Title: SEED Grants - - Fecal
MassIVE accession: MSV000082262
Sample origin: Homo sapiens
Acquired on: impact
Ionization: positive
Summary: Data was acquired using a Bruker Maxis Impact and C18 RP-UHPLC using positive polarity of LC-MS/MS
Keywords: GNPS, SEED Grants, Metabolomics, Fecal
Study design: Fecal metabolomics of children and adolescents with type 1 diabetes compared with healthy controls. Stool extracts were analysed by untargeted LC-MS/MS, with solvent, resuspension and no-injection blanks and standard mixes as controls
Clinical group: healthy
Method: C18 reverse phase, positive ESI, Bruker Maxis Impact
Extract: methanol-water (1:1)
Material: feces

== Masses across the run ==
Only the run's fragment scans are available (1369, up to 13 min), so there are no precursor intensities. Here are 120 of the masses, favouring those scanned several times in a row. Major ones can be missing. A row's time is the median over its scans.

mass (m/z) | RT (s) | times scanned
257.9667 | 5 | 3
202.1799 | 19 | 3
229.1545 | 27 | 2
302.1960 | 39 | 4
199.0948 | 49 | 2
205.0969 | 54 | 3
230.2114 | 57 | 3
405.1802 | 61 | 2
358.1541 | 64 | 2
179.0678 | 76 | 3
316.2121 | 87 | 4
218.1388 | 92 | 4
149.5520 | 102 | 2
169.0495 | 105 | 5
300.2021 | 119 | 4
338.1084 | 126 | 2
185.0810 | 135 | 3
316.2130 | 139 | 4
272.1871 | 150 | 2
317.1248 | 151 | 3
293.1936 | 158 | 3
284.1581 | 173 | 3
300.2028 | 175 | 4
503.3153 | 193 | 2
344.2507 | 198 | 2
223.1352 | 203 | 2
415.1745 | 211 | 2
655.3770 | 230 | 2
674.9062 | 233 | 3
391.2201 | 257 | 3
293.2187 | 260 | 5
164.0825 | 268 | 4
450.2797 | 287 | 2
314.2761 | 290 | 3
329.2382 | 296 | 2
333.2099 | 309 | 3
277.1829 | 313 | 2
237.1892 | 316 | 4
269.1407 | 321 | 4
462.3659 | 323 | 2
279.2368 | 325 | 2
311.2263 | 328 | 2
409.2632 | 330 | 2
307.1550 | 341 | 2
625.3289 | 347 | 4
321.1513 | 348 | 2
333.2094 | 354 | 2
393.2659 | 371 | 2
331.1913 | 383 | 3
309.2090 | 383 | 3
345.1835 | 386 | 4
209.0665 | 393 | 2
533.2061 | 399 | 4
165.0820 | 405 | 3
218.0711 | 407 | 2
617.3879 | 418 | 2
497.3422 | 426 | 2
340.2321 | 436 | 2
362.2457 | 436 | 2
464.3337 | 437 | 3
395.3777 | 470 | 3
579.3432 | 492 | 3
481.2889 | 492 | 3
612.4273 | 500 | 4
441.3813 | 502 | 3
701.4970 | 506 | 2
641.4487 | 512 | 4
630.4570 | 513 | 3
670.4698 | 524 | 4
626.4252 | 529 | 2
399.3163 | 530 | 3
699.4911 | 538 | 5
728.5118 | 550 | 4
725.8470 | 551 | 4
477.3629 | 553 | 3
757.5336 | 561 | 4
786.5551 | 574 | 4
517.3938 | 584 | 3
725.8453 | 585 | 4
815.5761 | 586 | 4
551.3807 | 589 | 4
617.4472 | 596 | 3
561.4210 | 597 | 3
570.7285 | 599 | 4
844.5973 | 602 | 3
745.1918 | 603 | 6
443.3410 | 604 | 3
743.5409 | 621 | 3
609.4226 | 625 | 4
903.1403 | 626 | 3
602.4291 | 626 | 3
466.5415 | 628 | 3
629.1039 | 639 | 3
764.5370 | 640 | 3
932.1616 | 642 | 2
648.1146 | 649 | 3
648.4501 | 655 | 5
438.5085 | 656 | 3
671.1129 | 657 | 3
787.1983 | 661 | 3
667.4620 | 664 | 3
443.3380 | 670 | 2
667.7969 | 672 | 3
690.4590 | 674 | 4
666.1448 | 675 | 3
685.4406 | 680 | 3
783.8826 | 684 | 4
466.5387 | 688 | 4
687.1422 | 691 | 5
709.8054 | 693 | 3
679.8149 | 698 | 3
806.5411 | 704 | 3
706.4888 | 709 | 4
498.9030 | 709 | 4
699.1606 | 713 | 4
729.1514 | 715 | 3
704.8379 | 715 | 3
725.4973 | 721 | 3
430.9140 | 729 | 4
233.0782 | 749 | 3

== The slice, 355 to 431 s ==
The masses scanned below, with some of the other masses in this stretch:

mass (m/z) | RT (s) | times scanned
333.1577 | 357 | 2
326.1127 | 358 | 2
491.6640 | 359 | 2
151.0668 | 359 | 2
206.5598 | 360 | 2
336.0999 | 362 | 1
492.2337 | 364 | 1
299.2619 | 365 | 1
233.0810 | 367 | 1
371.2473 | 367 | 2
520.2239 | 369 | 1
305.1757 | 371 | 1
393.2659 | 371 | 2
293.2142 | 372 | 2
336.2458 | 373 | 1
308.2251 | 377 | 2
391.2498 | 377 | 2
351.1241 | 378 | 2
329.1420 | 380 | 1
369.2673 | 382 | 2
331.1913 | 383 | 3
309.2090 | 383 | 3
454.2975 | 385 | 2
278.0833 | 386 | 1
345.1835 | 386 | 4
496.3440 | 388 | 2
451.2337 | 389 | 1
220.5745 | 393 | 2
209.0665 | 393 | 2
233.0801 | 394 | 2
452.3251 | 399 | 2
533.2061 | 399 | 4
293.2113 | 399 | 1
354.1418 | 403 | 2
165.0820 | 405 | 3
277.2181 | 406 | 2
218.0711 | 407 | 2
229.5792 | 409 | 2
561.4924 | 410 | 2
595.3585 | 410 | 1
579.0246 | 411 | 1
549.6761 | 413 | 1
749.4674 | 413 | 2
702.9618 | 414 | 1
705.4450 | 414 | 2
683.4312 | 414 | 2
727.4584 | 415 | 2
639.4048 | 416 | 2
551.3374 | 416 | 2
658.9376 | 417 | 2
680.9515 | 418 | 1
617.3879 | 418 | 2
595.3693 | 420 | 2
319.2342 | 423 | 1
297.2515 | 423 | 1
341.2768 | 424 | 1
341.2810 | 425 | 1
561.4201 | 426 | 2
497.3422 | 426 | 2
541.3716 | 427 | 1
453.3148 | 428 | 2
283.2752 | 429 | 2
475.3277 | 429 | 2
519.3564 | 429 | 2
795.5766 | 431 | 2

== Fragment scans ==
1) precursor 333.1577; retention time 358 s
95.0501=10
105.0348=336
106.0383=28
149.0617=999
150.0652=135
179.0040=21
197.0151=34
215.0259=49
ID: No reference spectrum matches. Formula candidates: C14H26N2O5P+, score 0.18.

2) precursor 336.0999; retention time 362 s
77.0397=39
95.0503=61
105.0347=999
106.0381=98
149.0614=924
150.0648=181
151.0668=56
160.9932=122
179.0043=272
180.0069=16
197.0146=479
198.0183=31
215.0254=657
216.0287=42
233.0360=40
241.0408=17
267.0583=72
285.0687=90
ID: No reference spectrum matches. Formula candidates: C15H18N3O4S+, score 0.09.

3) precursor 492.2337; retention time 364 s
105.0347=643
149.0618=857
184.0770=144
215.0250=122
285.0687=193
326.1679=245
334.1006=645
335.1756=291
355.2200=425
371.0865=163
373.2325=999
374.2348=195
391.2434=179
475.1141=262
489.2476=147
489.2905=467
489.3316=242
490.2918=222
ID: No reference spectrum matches. Formula: undetermined.

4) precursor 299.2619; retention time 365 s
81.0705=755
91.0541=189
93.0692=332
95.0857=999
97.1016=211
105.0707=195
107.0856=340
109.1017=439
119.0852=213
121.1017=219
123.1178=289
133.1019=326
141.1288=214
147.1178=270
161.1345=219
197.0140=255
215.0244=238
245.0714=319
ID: Ion formula C18H35O3+; adduct and structure open.
Annotated peaks:
  81.0705 C6H9+
  91.0541 C7H7+
  93.0692 C7H9+
  95.0857 C7H11+
  97.1016 C7H13+
  105.0707 C8H9+
  107.0856 C8H11+
  109.1017 C8H13+ loss of C10H22O3
  119.0852 C9H11+
  121.1017 C9H13+
  123.1178 C9H15+ loss of C9H20O3
  133.1019 C10H13+
  141.1288 C9H17O+ loss of C9H18O2
  147.1178 C11H15+
  161.1345 C12H17+
Ranked candidates for C18H34O3 [M+H]+:
  0.27 FA 18:1+1O, CCCCCCCCC1OC1CCCCCCCC(=O)O
  0.73 not listed

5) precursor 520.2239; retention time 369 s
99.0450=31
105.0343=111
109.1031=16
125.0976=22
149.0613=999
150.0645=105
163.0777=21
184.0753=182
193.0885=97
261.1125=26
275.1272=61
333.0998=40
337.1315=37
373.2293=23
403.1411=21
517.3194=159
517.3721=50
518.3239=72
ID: C26H34NO10+; most likely C26H30O10 as [M+NH4]+. No structure assigned. Class: Benzene and substituted derivatives. This scan alone may not settle the call.
Annotated peaks:
  105.0343 C7H5O+
  149.0613 C9H9O2+
  184.0753 C12H10NO+
  275.1272 C16H19O4+
  333.0998 C17H17O7+ loss of C9H17NO3
Ranked candidates for C26H30O10 [M+NH4]+:
  0.19 O=C(CCC(=O)OCCOCCOC(=O)c1ccccc1)OCCOCCOC(=O)c1ccccc1 (in silico)
  0.81 not listed

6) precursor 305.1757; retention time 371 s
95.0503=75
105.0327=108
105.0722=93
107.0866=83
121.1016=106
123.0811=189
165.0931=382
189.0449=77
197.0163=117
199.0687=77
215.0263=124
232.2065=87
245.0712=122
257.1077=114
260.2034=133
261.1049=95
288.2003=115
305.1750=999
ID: Best ion formula, uncertain: C16H26NaO4+. Another ion of the same compound would help confirm this.

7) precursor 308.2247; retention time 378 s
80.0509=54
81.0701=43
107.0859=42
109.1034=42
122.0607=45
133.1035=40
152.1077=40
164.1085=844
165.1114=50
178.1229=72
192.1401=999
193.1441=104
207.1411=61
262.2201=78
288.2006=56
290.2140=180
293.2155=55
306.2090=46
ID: Best ion formula, uncertain: C18H30NO3+. This scan alone may not settle the call.
Annotated peaks:
  80.0509 C5H6N+
  81.0701 C6H9+
  107.0859 C8H11+
  122.0607 C7H8NO+ loss of C11H22O2
  164.1085 C10H14NO+ loss of C8H16O2
  178.1229 C11H16NO+ loss of C7H14O2
  192.1401 C12H18NO+ loss of C6H12O2
  262.2201 C17H28NO+ loss of CH2O2
  290.2140 C18H28NO2+ loss of H2O

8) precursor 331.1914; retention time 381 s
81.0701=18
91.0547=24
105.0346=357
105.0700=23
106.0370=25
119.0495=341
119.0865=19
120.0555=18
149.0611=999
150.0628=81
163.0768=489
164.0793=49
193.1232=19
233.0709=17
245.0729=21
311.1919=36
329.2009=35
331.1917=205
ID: [M+Na]+ of C18H28O4; best candidate, uncertain: 2-(2-heptoxyethoxy)ethyl benzoate, CCCCCCCOCCOCCOC(=O)c1ccccc1.
Annotated peaks:
  105.0346 C7H5O+
  119.0495 C8H7O+
  149.0611 C9H9O2+ loss of C9H19NaO2
  163.0768 C10H11O2+ loss of C8H17NaO2
  331.1917 precursor
Ranked candidates for C18H28O4 [M+Na]+:
  0.56 2-(2-heptoxyethoxy)ethyl benzoate, CCCCCCCOCCOCCOC(=O)c1ccccc1
  0.44 not listed

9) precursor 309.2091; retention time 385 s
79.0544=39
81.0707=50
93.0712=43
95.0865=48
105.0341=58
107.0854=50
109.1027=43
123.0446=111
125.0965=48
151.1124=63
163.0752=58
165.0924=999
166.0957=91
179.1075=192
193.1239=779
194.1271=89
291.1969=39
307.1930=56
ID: Elutes with scan 8, and together they fit one molecule, C18H28O4, as [M+Na]+ there and [M+H]+ here. So this ion is probably C18H29O4+.
Annotated peaks:
  81.0707 C6H9+
  93.0712 C7H9+
  95.0865 C7H11+
  105.0341 C7H5O+
  107.0854 C8H11+
  109.1027 C8H13+
  123.0446 C7H7O2+ loss of C11H22O2
  125.0965 C8H13O+ loss of C10H16O3
  151.1124 C10H15O+ loss of C8H14O3
  163.0752 C10H11O2+ loss of C8H18O2
  165.0924 C10H13O2+ loss of C8H16O2
  179.1075 C11H15O2+ loss of C7H14O2
  193.1239 C12H17O2+ loss of C6H12O2

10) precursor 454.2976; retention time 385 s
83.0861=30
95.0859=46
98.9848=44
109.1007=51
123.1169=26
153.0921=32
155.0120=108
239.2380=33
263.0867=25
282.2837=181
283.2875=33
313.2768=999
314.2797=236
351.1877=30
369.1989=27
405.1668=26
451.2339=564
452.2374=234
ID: Best ion formula, uncertain: C21H45NO7P+. This scan alone may not settle the call.

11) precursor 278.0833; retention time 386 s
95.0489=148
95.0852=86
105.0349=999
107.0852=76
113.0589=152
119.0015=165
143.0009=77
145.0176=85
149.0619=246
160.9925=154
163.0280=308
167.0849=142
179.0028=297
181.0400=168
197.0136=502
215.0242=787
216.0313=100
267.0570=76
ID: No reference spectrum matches. Formula: undetermined.

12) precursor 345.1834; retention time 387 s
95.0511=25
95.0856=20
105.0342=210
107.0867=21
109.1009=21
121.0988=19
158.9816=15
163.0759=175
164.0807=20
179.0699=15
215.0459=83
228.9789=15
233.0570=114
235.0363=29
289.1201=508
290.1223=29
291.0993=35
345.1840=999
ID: Best ion formula, uncertain: C15H31NaO5P+. Another ion of the same compound would help confirm this.
Annotated peaks:
  95.0511 C6H7O+
  105.0342 C7H5O+
  107.0867 C8H11+
  163.0759 C10H11O2+
  215.0459 C7H13NaO4P+ loss of C8H18O
  233.0570 C7H15NaO5P+ loss of C8H16
  289.1201 C11H23NaO5P+ loss of C4H8
  345.1840 precursor

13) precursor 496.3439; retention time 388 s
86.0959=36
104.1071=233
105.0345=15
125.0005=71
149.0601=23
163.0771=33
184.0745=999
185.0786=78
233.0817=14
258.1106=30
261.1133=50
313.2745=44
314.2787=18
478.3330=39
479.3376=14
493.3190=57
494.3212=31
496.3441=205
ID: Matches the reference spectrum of LPC 16:0: C24H50NO7P, ion [M+H]+. Class: lysophosphatidylcholine.
Annotated peaks:
  86.0959 C5H12N+
  104.1071 C5H14NO+
  125.0005 C2H6O4P+
  313.2745 C19H37O3+ loss of C5H14NO4P
  496.3441 precursor

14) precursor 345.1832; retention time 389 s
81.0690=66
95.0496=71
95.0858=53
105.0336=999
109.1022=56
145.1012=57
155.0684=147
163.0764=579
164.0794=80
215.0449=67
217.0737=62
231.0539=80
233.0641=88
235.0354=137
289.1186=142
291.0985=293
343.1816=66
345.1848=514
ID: [M+Na]+ of C15H31O5P; best candidate, uncertain: butyl 3-dibutoxyphosphorylpropanoate, CCCCOC(=O)CCP(=O)(OCCCC)OCCCC. Another ion of the same compound would help confirm this.
Annotated peaks:
  95.0496 C6H7O+
  95.0858 C7H11+
  105.0336 C7H5O+
  109.1022 C8H13+
  145.1012 C11H13+
  163.0764 C10H11O2+
  215.0449 C7H13NaO4P+ loss of C8H18O
  289.1186 C11H23NaO5P+ loss of C4H8

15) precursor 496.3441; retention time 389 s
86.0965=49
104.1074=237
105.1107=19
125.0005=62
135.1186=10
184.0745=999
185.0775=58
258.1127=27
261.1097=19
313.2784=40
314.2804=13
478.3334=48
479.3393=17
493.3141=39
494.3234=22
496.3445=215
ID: [M]+ of LPC 16:0, C24H51NO7P; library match, given at the level the spectrum supports. (lysophosphatidylcholine).
Annotated peaks:
  86.0965 C5H12N+
  104.1074 C5H14NO+
  125.0005 C2H6O4P+
  478.3334 C24H49NO6P+ loss of H2O
  496.3445 precursor

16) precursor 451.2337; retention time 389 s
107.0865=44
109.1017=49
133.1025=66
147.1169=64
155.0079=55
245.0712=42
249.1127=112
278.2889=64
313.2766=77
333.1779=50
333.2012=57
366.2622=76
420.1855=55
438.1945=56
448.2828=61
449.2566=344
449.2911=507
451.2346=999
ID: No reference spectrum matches. Formula: undetermined. Small ions: 107.0865 C8H11+.

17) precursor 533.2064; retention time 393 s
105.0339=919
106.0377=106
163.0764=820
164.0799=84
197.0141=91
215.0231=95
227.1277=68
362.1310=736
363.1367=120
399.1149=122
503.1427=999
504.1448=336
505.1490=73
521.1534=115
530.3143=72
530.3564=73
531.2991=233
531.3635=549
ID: Best ion formula, uncertain: C26H26FN8O4+. This spectrum alone may not be enough to confirm it.
Ranked candidates for C26H25FN8O4 [M+H]+:
  0.36 C#CCN(Cc1cc2c(=O)[nH]c(C)nc2cc1C)c1ccc(C(=O)NC(CCc2nn[nH]n2)C(=O)O)c(F)c1
  0.64 not listed

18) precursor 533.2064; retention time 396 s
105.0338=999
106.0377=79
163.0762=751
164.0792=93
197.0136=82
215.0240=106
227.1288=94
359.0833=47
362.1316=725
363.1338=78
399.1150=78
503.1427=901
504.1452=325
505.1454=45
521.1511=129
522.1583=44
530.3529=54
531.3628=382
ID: Best ion formula, uncertain: C26H26FN8O4+. This spectrum alone may not be enough to confirm it.
Ranked candidates for C26H25FN8O4 [M+H]+:
  0.43 C#CCN(Cc1cc2c(=O)[nH]c(C)nc2cc1C)c1ccc(C(=O)NC(CCc2nn[nH]n2)C(=O)O)c(F)c1
  0.57 not listed

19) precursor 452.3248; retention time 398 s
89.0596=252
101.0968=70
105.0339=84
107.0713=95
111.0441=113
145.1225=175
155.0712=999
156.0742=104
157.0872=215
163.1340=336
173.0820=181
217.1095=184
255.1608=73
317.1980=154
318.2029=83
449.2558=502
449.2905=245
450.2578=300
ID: [M+NH4]+ of C22H42O8; best candidate, uncertain: Bis[2-(2-butoxyethoxy)ethyl] hexandioate, CCCCOCCOCCOC(=O)CCCCC(=O)OCCOCCOCCCC. This scan alone may not settle the call.
Annotated peaks:
  89.0596 C4H9O2+
  101.0968 C6H13O+
  105.0339 C7H5O+
  107.0713 C4H11O3+
  111.0441 C6H7O2+
  145.1225 C8H17O2+
  155.0712 C8H11O3+
  157.0872 C8H13O3+
  163.1340 C8H19O3+
  173.0820 C8H13O4+
Ranked candidates for C22H42O8 [M+NH4]+:
  0.57 Bis[2-(2-butoxyethoxy)ethyl] hexandioate, CCCCOCCOCCOC(=O)CCCCC(=O)OCCOCCOCCCC
  0.04 bis[2-[2-(2-methylpropoxy)ethoxy]ethyl] hexanedioate, CC(C)COCCOCCOC(=O)CCCCC(=O)OCCOCCOCC(C)C
  0.39 not listed

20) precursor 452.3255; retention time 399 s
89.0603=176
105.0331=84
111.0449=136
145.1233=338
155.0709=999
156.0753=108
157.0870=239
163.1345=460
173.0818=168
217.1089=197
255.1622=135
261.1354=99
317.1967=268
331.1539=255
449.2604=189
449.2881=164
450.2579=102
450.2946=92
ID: [M+NH4]+ of C22H42O8; best candidate, uncertain: Bis[2-(2-butoxyethoxy)ethyl] hexandioate, CCCCOCCOCCOC(=O)CCCCC(=O)OCCOCCOCCCC. This scan alone may not settle the call.
Annotated peaks:
  89.0603 C4H9O2+
  105.0331 C7H5O+
  111.0449 C6H7O2+
  145.1233 C8H17O2+
  155.0709 C8H11O3+
  157.0870 C8H13O3+
  163.1345 C8H19O3+
  173.0818 C8H13O4+
  217.1089 C10H17O5+
Ranked candidates for C22H42O8 [M+NH4]+:
  0.53 Bis[2-(2-butoxyethoxy)ethyl] hexandioate, CCCCOCCOCCOC(=O)CCCCC(=O)OCCOCCOCCCC
  0.04 bis[2-[2-(2-methylpropoxy)ethoxy]ethyl] hexanedioate, CC(C)COCCOCCOC(=O)CCCCC(=O)OCCOCCOCC(C)C
  0.43 not listed

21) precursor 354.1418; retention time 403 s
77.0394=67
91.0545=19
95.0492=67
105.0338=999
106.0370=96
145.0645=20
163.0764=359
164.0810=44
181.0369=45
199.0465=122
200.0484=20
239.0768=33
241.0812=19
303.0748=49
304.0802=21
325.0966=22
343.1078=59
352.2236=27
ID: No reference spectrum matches. Formula: undetermined.

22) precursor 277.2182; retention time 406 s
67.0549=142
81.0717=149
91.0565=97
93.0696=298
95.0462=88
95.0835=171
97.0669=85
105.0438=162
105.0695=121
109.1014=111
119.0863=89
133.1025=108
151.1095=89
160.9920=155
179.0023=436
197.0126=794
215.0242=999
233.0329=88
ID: Best ion formula, uncertain: C18H29O2+. Much of the strong signal is not assigned to this ion.

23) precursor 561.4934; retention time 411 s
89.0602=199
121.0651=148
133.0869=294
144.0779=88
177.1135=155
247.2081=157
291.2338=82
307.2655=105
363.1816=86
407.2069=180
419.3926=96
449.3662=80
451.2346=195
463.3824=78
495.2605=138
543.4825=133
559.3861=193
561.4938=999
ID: Best ion formula, uncertain: C36H65O4+. This scan alone may not settle the call.
Annotated peaks:
  121.0651 C8H9O+
  247.2081 C17H27O+
  291.2338 C19H31O2+
  307.2655 C20H35O2+
  419.3926 C28H51O2+ loss of C8H14O2
  449.3662 C28H49O4+ loss of C8H16
  463.3824 C29H51O4+ loss of C7H14
  543.4825 C36H63O3+ loss of H2O
  561.4938 precursor

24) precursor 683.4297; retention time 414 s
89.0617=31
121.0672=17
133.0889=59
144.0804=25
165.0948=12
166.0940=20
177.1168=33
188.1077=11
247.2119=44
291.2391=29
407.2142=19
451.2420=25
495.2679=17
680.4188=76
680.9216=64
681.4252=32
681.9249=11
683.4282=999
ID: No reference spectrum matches. Formula: undetermined. Small ions: 89.0617 C4H9O2+. Often a marker: 89.0617 (polyethylene glycol unit); isomers are possible.

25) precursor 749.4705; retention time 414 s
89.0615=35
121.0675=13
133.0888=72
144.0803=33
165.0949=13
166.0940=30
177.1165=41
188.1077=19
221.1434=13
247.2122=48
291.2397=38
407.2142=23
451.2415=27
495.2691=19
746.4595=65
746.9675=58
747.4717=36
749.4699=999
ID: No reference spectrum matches. Formula: undetermined. Small ions: 89.0615 C4H9O2+. Often a marker: 89.0615 (polyethylene glycol unit); isomers are possible.

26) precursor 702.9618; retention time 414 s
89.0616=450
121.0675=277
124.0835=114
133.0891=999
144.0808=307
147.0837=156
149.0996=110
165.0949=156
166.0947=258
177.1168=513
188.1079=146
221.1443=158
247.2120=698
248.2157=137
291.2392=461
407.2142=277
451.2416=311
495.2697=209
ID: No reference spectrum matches. Formula: undetermined. Small ions: 89.0616 C4H9O2+. Often a marker: 89.0616 (polyethylene glycol unit); isomers are possible.

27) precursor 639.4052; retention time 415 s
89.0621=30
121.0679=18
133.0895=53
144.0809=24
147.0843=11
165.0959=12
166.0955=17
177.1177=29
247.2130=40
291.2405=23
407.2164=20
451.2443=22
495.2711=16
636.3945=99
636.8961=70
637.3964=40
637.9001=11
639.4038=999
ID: Best ion formula, uncertain: C33H60NaO10+. Another ion of the same compound would help confirm this.

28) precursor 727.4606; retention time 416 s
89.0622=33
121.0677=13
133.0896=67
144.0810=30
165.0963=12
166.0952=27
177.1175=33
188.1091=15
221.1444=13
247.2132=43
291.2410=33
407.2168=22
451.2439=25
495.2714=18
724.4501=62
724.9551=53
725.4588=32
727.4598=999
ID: Best ion formula, uncertain: C37H68NaO12+. Another ion of the same compound would help confirm this.

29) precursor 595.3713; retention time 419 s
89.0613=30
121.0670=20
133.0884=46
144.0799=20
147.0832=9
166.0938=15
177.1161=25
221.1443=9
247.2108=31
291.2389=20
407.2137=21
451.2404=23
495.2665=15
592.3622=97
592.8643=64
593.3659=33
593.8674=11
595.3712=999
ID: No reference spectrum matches. Formula: undetermined. Small ions: 89.0613 C4H9O2+. Often a marker: 89.0613 (polyethylene glycol unit); isomers are possible.

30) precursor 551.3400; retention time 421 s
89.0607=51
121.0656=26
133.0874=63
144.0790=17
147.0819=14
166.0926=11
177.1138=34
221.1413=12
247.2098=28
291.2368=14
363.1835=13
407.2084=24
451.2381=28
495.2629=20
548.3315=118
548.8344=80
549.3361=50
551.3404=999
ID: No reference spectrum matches. Formula: undetermined. Small ions: 89.0607 C4H9O2+. Often a marker: 89.0607 (polyethylene glycol unit); isomers are possible.

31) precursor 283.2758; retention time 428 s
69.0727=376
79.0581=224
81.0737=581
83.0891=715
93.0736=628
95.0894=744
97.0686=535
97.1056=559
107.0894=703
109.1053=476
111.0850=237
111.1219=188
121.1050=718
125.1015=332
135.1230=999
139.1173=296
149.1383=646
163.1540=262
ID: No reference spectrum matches. Formula: undetermined.

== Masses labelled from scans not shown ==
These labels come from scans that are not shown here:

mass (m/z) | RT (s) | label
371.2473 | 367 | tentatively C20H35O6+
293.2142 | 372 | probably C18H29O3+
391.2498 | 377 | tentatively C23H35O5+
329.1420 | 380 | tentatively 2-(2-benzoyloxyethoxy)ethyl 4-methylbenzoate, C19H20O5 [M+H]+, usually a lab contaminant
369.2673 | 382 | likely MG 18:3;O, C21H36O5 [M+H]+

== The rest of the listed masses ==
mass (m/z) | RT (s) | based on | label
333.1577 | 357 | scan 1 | unlabelled
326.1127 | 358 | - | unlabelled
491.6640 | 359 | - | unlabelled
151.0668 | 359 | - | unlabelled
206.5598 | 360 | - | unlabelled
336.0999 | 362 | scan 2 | unlabelled
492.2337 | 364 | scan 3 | unlabelled
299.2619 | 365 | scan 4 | C18H35O3+
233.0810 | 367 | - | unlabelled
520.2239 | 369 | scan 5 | probably C26H30O10 [M+NH4]+
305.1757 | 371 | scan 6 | tentatively C16H26NaO4+
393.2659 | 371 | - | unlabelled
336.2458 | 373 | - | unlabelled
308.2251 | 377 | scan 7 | tentatively C18H30NO3+
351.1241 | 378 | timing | probably [M+Na]+ of the molecule that gives 329.1420 (tentatively 2-(2-benzoyloxyethoxy)ethyl 4-methylbenzoate), usually a lab contaminant
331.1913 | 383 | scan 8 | tentatively 2-(2-heptoxyethoxy)ethyl benzoate, C18H28O4 [M+Na]+, usually a lab contaminant
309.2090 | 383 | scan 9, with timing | probably [M+H]+ of the molecule that gives 331.1913 (tentatively 2-(2-heptoxyethoxy)ethyl benzoate), usually a lab contaminant
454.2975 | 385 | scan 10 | tentatively C21H45NO7P+
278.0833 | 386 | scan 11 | unlabelled
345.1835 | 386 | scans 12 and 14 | tentatively butyl 3-dibutoxyphosphorylpropanoate, C15H31O5P [M+Na]+, usually a lab contaminant
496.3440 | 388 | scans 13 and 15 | putatively LPC 16:0, C24H50NO7P [M+H]+
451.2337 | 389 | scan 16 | unlabelled
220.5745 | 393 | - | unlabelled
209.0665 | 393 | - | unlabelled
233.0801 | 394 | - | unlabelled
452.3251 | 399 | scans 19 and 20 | tentatively Bis[2-(2-butoxyethoxy)ethyl] hexandioate, C22H42O8 [M+NH4]+, usually a lab contaminant
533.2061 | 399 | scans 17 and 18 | tentatively C26H26FN8O4+
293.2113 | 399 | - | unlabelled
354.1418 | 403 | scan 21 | unlabelled
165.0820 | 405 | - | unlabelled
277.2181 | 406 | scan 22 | tentatively C18H29O2+ (the spectrum may be mixed)
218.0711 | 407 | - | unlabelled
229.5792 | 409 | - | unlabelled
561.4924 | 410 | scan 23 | tentatively C36H65O4+
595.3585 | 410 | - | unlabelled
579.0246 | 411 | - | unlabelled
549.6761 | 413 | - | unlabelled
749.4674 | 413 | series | likely an ethoxylated polymer, in a series 44.026 Da apart in neutral mass
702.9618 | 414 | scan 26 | unlabelled
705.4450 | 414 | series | likely an ethoxylated polymer, in a series 44.026 Da apart in neutral mass
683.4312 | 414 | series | likely an ethoxylated polymer, in a series 44.026 Da apart in neutral mass
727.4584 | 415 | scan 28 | tentatively C37H68NaO12+, in a PEG-type series, so probably a contaminant
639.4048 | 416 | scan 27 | tentatively C33H60NaO10+
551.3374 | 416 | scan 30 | unlabelled
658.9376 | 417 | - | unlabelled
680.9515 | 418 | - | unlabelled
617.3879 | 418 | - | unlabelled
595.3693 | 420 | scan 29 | unlabelled
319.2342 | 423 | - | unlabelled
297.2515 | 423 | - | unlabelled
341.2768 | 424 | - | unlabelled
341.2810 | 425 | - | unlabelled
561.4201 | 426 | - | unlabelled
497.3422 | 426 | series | likely an ethoxylated polymer, in a series 44.026 Da apart in neutral mass
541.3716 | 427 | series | likely an ethoxylated polymer, in a series 44.026 Da apart in neutral mass
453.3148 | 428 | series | likely an ethoxylated polymer, in a series 44.026 Da apart in neutral mass
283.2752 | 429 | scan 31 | unlabelled
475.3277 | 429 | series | likely an ethoxylated polymer, in a series 44.026 Da apart in neutral mass
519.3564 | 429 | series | likely an ethoxylated polymer, in a series 44.026 Da apart in neutral mass
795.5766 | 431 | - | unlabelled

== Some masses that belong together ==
- At 380 s, 2 masses probably come from one molecule, tentatively 2-(2-benzoyloxyethoxy)ethyl 4-methylbenzoate (C19H20O5), usually a lab contaminant: 329.1420 [M+H]+ and 351.1241 [M+Na]+.
- At 383 s, 2 masses probably come from one molecule, tentatively 2-(2-heptoxyethoxy)ethyl benzoate (C18H28O4), usually a lab contaminant: 331.1913 [M+Na]+ and 309.2090 [M+H]+.